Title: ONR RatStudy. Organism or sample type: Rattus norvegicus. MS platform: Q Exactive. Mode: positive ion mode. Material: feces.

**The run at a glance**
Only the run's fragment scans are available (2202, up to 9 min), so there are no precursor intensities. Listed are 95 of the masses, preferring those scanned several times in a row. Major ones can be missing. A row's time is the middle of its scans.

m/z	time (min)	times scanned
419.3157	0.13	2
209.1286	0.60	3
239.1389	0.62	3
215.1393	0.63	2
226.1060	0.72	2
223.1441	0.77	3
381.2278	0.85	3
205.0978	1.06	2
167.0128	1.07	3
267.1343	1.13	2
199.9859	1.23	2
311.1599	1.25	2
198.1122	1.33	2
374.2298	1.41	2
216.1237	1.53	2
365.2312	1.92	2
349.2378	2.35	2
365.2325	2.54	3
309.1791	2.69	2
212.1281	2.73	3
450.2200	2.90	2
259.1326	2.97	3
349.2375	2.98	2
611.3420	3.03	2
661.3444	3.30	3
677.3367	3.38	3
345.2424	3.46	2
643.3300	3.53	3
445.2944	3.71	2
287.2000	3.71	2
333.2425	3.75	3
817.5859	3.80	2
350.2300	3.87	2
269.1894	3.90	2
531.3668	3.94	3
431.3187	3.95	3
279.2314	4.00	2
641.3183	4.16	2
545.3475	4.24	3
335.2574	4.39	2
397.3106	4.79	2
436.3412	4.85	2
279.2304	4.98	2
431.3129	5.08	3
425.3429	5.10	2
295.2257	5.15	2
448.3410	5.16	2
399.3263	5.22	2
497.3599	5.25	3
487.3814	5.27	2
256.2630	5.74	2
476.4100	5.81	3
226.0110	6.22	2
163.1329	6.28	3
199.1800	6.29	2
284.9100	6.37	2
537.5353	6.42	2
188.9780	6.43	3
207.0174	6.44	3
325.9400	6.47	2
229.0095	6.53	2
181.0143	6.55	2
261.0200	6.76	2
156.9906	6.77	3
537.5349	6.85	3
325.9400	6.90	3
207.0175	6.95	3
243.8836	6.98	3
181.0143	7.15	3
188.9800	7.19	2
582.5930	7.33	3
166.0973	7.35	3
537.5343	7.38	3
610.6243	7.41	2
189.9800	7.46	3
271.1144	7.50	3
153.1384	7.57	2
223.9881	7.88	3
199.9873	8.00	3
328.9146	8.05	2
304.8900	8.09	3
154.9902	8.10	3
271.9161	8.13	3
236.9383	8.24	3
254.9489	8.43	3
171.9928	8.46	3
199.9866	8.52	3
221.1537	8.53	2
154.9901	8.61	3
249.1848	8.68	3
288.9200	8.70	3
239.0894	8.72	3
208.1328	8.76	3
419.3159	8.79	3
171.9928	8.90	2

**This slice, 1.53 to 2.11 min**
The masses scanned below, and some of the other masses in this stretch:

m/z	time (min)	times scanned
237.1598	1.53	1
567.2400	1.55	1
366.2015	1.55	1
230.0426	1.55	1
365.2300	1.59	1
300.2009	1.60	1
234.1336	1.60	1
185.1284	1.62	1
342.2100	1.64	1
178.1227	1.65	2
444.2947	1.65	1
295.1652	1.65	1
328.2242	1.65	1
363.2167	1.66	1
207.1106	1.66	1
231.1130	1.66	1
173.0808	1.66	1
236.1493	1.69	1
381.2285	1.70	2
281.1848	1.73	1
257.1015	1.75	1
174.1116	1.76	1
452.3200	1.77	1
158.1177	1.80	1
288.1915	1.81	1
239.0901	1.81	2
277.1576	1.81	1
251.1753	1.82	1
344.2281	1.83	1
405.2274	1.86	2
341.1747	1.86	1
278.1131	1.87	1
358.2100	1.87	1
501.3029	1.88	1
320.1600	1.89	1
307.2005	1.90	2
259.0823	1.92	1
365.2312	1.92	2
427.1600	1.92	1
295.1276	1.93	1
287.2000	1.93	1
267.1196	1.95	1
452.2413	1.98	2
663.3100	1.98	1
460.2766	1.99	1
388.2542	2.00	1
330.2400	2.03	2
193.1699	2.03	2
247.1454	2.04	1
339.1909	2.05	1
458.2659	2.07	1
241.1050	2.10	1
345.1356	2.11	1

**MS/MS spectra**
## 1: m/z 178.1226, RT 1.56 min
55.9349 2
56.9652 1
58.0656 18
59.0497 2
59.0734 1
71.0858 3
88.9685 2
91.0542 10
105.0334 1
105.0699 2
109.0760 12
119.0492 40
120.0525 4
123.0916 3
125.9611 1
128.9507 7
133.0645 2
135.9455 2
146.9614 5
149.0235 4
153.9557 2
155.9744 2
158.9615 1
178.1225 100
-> Ion C11H16NO+, likely [M]+ of C11H16NO; structure open.
Structure candidates for C11H16NO [M]+, most likely first:
- (2-formylphenyl)methyl-trimethylazanium, C[N+](C)(C)Cc1ccccc1C=O, p=35%
- trimethyl(phenacyl)azanium, C[N+](C)(C)CC(=O)c1ccccc1, p=14%
- (3-formylphenyl)methyl-trimethylazanium, C[N+](C)(C)Cc1cccc(C=O)c1, p=12%
- (4-formylphenyl)methyl-trimethylazanium, C[N+](C)(C)Cc1ccc(C=O)cc1, p=10%
- other, p=29%
Peaks:
- 58.0656: C3H8N+
- 59.0497: C3H7O+
- 71.0858: C5H11+
- 91.0542: C7H7+ (C4H9NO lost)
- 119.0492: C8H7O+ (C3H9N lost)
- 133.0645: C9H9O+ (C2H7N lost)
- 178.1225: precursor

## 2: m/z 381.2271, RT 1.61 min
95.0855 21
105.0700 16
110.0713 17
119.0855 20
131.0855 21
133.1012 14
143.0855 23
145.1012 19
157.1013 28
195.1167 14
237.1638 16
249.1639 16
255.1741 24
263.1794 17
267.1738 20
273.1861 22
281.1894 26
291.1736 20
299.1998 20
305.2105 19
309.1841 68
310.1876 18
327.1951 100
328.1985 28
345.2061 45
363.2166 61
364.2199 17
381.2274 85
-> Composition C21H33O6+; not identified further.
Peaks:
- 95.0855: C7H11+
- 105.0700: C8H9+
- 119.0855: C9H11+
- 131.0855: C10H11+
- 133.1012: C10H13+
- 143.0855: C11H11+
- 145.1012: C11H13+
- 157.1013: C12H13+
- 195.1167: C15H15+
- 237.1638: C18H21+
- 249.1639: C19H21+
- 255.1741: C18H23O+
- 263.1794: C20H23+
- 267.1738: C19H23O+
- 273.1861: C18H25O2+
- 281.1894: C20H25O+
- 291.1736: C21H23O+
- 299.1998: C20H27O2+
- 305.2105: C19H29O3+ (C2H4O3 lost)
- 309.1841: C21H25O2+
- 327.1951: C21H27O3+ (3 H2O lost)
- 345.2061: C21H29O4+ (2 H2O lost)
- 363.2166: C21H31O5+ (H2O lost)
- 381.2274: precursor

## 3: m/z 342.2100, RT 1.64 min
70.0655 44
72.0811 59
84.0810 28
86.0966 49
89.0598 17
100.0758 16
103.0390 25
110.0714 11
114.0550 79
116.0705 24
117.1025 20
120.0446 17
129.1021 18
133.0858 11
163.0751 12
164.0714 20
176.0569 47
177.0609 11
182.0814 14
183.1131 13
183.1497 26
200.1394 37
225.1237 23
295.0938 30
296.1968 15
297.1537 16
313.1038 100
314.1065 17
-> Small ions: 117.1025 C5H13N2O+, 116.0705 C5H10NO2+, 114.0550 C5H8NO2+, 103.0390 C4H7O3+, 100.0758 C5H10NO+, 89.0598 C4H9O2+, 86.0966 C5H12N+, 84.0810 C5H10N+, 72.0811 C4H10N+, 70.0655 C4H8N+. Often a marker: 89.0598 (polyethylene glycol unit), 86.0966 (leucine or isoleucine immonium), 84.0810 (lysine or pipecolate immonium); isomers are possible.

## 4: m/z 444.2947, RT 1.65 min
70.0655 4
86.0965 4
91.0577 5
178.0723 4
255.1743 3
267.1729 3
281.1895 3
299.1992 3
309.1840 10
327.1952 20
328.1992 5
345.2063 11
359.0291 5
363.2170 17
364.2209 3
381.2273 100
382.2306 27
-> Tentative composition C23H42NO7+. The call may need more than this one scan.
Peaks:
- 86.0965: C5H12N+
- 327.1952: C21H27O3+
- 345.2063: C21H29O4+
- 363.2170: C21H31O5+
- 381.2273: C21H33O6+

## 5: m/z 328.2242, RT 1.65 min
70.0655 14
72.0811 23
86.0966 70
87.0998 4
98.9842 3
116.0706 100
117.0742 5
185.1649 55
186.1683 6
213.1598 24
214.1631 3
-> Ion C16H30N3O4+, likely [M+H]+ of C16H29N3O4; structure open. Class: Carboxylic acids and derivatives.
Structure candidates for C16H29N3O4 [M+H]+, most likely first:
- Ile-Val-Pro, CCC(C)C(N)C(=O)NC(C(=O)N1CCCC1C(=O)O)C(C)C, p=10%
- Val-Ile-Pro, CCC(C)C(NC(=O)C(N)C(C)C)C(=O)N1CCCC1C(=O)O, p=8%
- Leu-Val-Pro, CC(C)CC(N)C(=O)NC(C(=O)N1CCCC1C(=O)O)C(C)C, p=6%
- Val-Leu-Pro, CC(C)CC(NC(=O)C(N)C(C)C)C(=O)N1CCCC1C(=O)O, p=4%
- other, p=72%
Peaks:
- 70.0655: C4H8N+
- 72.0811: C4H10N+
- 86.0966: C5H12N+
- 116.0706: C5H10NO2+
- 185.1649: C10H21N2O+
- 213.1598: C11H21N2O2+

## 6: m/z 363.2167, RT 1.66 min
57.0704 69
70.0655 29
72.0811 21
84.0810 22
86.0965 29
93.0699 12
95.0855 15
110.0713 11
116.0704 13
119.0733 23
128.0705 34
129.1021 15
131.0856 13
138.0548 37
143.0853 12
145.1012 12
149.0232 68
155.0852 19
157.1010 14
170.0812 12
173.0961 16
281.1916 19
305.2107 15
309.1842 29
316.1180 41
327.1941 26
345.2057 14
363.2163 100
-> Neutral losses: H2O to 345.2057, 3 H2O to 309.1842. Small ions: 157.1010 C12H13+, 155.0852 C12H11+, 145.1012 C11H13+, 143.0853 C11H11+, 131.0856 C10H11+, 116.0704 C5H10NO2+, 95.0855 C7H11+, 93.0699 C7H9+, 86.0965 C5H12N+, 84.0810 C5H10N+, 72.0811 C4H10N+, 70.0655 C4H8N+, 57.0704 C4H9+. Often a marker: 86.0965 (leucine or isoleucine immonium), 84.0810 (lysine or pipecolate immonium), 70.0655 (proline immonium); isomers are possible.

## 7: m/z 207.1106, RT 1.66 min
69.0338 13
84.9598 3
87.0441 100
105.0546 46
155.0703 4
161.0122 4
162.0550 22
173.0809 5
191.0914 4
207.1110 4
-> Ion C9H16N2NaO2+, likely [M+Na]+ of C9H16N2O2; structure open. Another ion of the same compound would help confirm this.
Peaks:
- 69.0338: C4H5O+
- 87.0441: C4H7O2+
- 207.1110: precursor

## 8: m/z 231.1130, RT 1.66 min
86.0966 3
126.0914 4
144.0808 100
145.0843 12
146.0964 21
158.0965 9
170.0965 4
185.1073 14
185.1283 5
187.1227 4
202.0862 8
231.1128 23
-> Ion C13H15N2O2+, likely [M+H]+ of C13H14N2O2; structure open.
Peaks:
- 126.0914: C7H12NO+
- 144.0808: C10H10N+ (C3H5NO2 lost)
- 146.0964: C10H12N+ (C3H3NO2 lost)
- 158.0965: C11H12N+ (C2H3NO2 lost)
- 170.0965: C12H12N+ (CH3NO2 lost)
- 185.1073: C12H13N2+ (CH2O2 lost)
- 187.1227: C12H15N2+ (CO2 lost)
- 202.0862: C12H12NO2+ (CH3N lost)
- 231.1128: precursor

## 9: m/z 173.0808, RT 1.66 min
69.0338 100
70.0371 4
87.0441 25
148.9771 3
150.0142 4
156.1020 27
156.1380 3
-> Tentative composition C8H13O4+.
Peaks:
- 69.0338: C4H5O+
- 87.0441: C4H7O2+ (C4H6O2 lost)

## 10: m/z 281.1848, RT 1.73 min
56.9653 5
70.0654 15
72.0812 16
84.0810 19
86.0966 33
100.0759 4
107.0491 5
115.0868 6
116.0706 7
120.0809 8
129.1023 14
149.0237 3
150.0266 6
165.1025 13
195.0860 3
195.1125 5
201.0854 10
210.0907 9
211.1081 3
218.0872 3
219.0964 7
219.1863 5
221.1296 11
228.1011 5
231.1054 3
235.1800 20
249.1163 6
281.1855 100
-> Neutral losses: CH2O2 to 235.1800. Candidate ion formulas, none certain: C15H25N2O3+, score 0.62. Top candidate: [M+H]+ of C15H24N2O3. If C15H25N2O3+: fragments: 235.1800 C14H23N2O+, 221.1296 C12H17N2O2+, 219.1863 C14H23N2+, 211.1081 C10H15N2O3+, 195.1125 C10H15N2O2+, 165.1025 C9H13N2O+, 149.0237 C8H5O3+, 129.1023 C6H13N2O+, 120.0809 C8H10N+, 116.0706 C5H10NO2+, 115.0868 C5H11N2O+, 107.0491 C7H7O+, 100.0759 C5H10NO+, 86.0966 C5H12N+, 84.0810 C5H10N+, 72.0812 C4H10N+, 70.0654 C4H8N+.

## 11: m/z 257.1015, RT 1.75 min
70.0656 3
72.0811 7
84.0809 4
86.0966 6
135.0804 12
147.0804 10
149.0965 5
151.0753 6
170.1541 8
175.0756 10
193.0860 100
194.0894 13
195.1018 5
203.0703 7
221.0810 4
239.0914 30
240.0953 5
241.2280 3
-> Ion C12H17O6+, likely [M+H]+ of C12H16O6; structure open.
Peaks:
- 135.0804: C9H11O+
- 147.0804: C10H11O+
- 149.0965: C10H13O+
- 151.0753: C9H11O2+
- 175.0756: C11H11O2+
- 193.0860: C11H13O3+ (CH2O2 + H2O lost)
- 195.1018: C11H15O3+ (CH2O3 lost)
- 203.0703: C12H11O3+ (3 H2O lost)
- 239.0914: C12H15O5+ (H2O lost)

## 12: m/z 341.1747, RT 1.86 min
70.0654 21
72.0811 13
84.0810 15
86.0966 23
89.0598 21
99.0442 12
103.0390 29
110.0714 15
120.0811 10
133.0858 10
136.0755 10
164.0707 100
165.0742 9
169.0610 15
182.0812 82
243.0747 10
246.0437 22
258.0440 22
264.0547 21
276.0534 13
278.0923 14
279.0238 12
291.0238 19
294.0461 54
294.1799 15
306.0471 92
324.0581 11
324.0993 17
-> Small ions: 120.0811 C8H10N+, 103.0390 C4H7O3+, 99.0442 C5H7O2+, 89.0598 C4H9O2+, 86.0966 C5H12N+, 84.0810 C5H10N+, 72.0811 C4H10N+, 70.0654 C4H8N+. Often a marker: 89.0598 (polyethylene glycol unit), 86.0966 (leucine or isoleucine immonium), 70.0654 (proline immonium); isomers are possible.

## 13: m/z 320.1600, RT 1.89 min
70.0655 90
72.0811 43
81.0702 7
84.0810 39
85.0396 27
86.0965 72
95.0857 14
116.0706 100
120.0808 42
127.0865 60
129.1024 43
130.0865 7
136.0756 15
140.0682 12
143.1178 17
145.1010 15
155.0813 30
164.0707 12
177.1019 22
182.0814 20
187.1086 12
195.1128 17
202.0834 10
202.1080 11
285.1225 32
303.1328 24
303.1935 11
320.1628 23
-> C16H22N3O4+ fits the precursor's mass; [M+H]+ of C16H21N3O4. Structure not assigned.
Peaks:
- 70.0655: C4H8N+
- 72.0811: C4H10N+
- 81.0702: C6H9+
- 84.0810: C5H10N+
- 85.0396: C3H5N2O+
- 86.0965: C5H12N+
- 95.0857: C7H11+
- 116.0706: C5H10NO2+
- 120.0808: C8H10N+
- 127.0865: C6H11N2O+
- 129.1024: C6H13N2O+
- 130.0865: C6H12NO2+
- 136.0756: C8H10NO+
- 143.1178: C7H15N2O+
- 145.1010: C11H13+
- 155.0813: C7H11N2O2+
- 164.0707: C9H10NO2+
- 177.1019: C10H13N2O+
- 182.0814: C9H12NO3+
- 187.1086: C8H15N2O3+
- 195.1128: C10H15N2O2+
- 202.1080: C9H16NO4+
- 285.1225: C16H17N2O3+ (H2O + NH3 lost)
- 303.1328: C16H19N2O4+ (NH3 lost)
- 320.1628: precursor

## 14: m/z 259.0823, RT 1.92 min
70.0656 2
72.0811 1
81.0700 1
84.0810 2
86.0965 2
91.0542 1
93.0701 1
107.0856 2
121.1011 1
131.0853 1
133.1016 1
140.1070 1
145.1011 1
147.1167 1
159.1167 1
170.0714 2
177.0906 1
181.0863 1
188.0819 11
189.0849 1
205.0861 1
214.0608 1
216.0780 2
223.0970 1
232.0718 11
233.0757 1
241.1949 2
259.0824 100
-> Ion C12H11N4O3+, likely [M+H]+ of C12H10N4O3; structure open. Class: Pteridines and derivatives.
Peaks:
- 91.0542: C7H7+
- 131.0853: C10H11+
- 170.0714: C10H8N3+ (C2H3NO3 lost)
- 177.0906: C9H11N3O+•
- 188.0819: C10H10N3O+ (C2HNO2 lost)
- 214.0608: C11H8N3O2+ (CH3NO lost)
- 232.0718: C11H10N3O3+ (HCN lost)
- 259.0824: precursor

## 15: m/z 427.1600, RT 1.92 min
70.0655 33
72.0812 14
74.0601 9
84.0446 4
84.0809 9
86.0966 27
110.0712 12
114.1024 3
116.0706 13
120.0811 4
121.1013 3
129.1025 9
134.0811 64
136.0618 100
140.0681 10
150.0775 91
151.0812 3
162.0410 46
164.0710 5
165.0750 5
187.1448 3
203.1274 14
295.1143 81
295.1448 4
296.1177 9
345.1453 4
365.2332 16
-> Ion C16H23N6O8+, likely [M+H]+ of C16H22N6O8; structure open. Class: Purine nucleosides.
Structure candidates for C16H22N6O8 [M+H]+, most likely first:
- COC(=O)C(NC(=O)Nc1ncnc2c1ncn2C1OC(CO)C(O)C1O)C(C)O (in silico), p=15%
- CCC(O)C(NC(=O)Nc1ncnc2c1ncn2C1OC(CO)C(O)C1O)C(=O)O, p=6%
- CC(O)C(C(=O)O)N(C)C(=O)Nc1ncnc2c1ncn2C1OC(CO)C(O)C1O (in silico), p=3%
- other, p=76%
Peaks:
- 70.0655: C4H8N+
- 72.0812: C4H10N+
- 74.0601: C3H8NO+
- 84.0809: C5H10N+
- 86.0966: C5H12N+
- 110.0712: C5H8N3+
- 116.0706: C5H10NO2+
- 129.1025: C6H13N2O+
- 134.0811: C5H12NO3+
- 136.0618: C5H6N5+
- 150.0775: C6H8N5+
- 162.0410: C6H4N5O+
- 164.0710: C9H10NO2+
- 165.0750: C6H13O5+
- 203.1274: C10H19O4+
- 295.1143: C11H15N6O4+

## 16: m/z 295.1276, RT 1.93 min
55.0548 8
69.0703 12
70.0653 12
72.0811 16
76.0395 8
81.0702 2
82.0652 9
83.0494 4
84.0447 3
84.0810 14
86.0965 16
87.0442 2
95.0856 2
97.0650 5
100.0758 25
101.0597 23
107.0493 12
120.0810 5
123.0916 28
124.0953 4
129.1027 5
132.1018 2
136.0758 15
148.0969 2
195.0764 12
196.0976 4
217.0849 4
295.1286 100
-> Tentative composition C14H19N2O5+.
Peaks:
- 55.0548: C4H7+
- 69.0703: C5H9+
- 70.0653: C4H8N+
- 72.0811: C4H10N+
- 76.0395: C2H6NO2+
- 81.0702: C6H9+
- 82.0652: C5H8N+
- 83.0494: C5H7O+
- 84.0447: C4H6NO+
- 84.0810: C5H10N+
- 86.0965: C5H12N+
- 87.0442: C4H7O2+
- 95.0856: C7H11+
- 97.0650: C6H9O+
- 100.0758: C5H10NO+
- 101.0597: C5H9O2+
- 107.0493: C7H7O+
- 120.0810: C8H10N+
- 123.0916: C7H11N2+
- 129.1027: C6H13N2O+
- 132.1018: C6H14NO2+
- 136.0758: C8H10NO+
- 148.0969: C6H14NO3+
- 195.0764: C9H11N2O3+
- 196.0976: C10H14NO3+ (C4H5NO2 lost)
- 217.0849: C13H13O3+ (CH6N2O2 lost)
- 295.1286: precursor

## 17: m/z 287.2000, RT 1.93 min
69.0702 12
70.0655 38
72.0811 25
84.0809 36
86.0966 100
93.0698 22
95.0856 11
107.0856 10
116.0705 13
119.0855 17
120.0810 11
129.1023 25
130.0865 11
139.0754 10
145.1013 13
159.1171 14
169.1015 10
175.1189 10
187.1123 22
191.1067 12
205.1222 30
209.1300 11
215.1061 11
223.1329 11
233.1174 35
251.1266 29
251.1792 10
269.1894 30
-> Neutral losses: H2O to 269.1894. Small ions: 169.1015 C13H13+, 159.1171 C12H15+, 145.1013 C11H13+, 119.0855 C9H11+, 107.0856 C8H11+, 95.0856 C7H11+, 93.0698 C7H9+, 86.0966 C5H12N+, 84.0809 C5H10N+, 72.0811 C4H10N+, 70.0655 C4H8N+, 69.0702 C5H9+. Often a marker: 86.0966 (leucine or isoleucine immonium), 84.0809 (lysine or pipecolate immonium), 70.0655 (proline immonium); isomers are possible.

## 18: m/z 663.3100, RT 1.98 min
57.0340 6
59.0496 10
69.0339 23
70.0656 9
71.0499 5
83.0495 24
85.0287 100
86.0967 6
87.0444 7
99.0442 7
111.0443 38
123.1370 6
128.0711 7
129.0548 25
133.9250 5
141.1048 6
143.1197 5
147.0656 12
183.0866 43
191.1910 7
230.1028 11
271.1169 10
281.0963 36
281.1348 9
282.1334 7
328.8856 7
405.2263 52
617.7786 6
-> Small ions: 129.0548 C6H9O3+, 128.0711 C6H10NO2+, 111.0443 C6H7O2+, 99.0442 C5H7O2+, 87.0444 C4H7O2+, 86.0967 C5H12N+, 85.0287 C4H5O2+, 83.0495 C5H7O+, 71.0499 C4H7O+, 70.0656 C4H8N+, 69.0339 C4H5O+, 59.0496 C3H7O+, 57.0340 C3H5O+.

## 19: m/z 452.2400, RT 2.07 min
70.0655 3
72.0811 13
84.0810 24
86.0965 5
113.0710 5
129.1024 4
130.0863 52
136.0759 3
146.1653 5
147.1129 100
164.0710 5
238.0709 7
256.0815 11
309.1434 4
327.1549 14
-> Small ions: 147.1129 C6H15N2O2+, 146.1653 C7H20N3+, 130.0863 C6H12NO2+, 84.0810 C5H10N+, 72.0811 C4H10N+. Often a marker: 84.0810 (lysine or pipecolate immonium); isomers are possible. Candidate ion formulas, none certain: C22H34N3O7+, score 0.15.

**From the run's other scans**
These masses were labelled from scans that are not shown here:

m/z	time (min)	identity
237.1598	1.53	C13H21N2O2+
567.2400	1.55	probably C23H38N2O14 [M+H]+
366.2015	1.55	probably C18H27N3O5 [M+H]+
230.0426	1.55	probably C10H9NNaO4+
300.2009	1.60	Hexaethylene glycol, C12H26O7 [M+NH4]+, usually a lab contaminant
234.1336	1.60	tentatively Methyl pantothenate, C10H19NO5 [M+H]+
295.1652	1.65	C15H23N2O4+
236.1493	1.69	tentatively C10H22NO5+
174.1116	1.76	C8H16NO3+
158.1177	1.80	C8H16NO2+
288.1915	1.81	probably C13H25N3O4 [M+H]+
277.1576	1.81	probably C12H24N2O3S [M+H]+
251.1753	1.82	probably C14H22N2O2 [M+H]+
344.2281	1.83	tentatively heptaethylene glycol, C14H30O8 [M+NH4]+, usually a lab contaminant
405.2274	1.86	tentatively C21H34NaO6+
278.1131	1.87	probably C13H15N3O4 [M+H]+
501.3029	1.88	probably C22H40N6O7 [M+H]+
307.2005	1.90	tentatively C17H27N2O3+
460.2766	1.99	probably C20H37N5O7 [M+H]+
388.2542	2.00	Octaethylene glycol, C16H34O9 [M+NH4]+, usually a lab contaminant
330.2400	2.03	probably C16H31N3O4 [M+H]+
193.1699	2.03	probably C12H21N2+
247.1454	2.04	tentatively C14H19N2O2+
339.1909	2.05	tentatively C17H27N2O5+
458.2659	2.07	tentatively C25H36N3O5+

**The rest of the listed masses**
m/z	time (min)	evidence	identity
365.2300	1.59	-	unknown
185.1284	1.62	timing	probably [M+H]+ of the molecule that gives 207.1106 (C9H16N2O2)
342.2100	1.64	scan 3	unknown
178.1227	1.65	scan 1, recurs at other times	probably C11H16NO [M]+ (perhaps background, or a peak's tail)
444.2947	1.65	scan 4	tentatively C23H42NO7+
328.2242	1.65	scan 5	probably C16H29N3O4 [M+H]+
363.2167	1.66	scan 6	unknown
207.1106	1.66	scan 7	probably C9H16N2O2 [M+Na]+
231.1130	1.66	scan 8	probably C13H14N2O2 [M+H]+
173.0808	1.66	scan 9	tentatively C8H13O4+
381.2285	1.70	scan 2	C21H33O6+
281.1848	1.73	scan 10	unknown
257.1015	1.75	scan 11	probably C12H16O6 [M+H]+
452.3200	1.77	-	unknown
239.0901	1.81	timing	probably [M+H-H2O]+ of the molecule that gives 257.1015 (C12H16O6)
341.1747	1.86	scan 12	unknown
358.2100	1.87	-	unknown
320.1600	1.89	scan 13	probably C16H21N3O4 [M+H]+
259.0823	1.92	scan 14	probably C12H10N4O3 [M+H]+
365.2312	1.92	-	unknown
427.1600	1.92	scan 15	probably C16H22N6O8 [M+H]+
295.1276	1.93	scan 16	tentatively C14H19N2O5+
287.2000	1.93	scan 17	unknown
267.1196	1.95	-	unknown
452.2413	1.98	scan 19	unknown
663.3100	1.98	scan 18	unknown
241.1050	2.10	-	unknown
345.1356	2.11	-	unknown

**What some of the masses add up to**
- At 1.66 min, 2 masses probably come from one molecule, C9H16N2O2: 207.1106 [M+Na]+ and 185.1284 [M+H]+.
- At 1.75 min, 2 masses probably come from one molecule, C12H16O6: 257.1015 [M+H]+ and 239.0901 [M+H-H2O]+.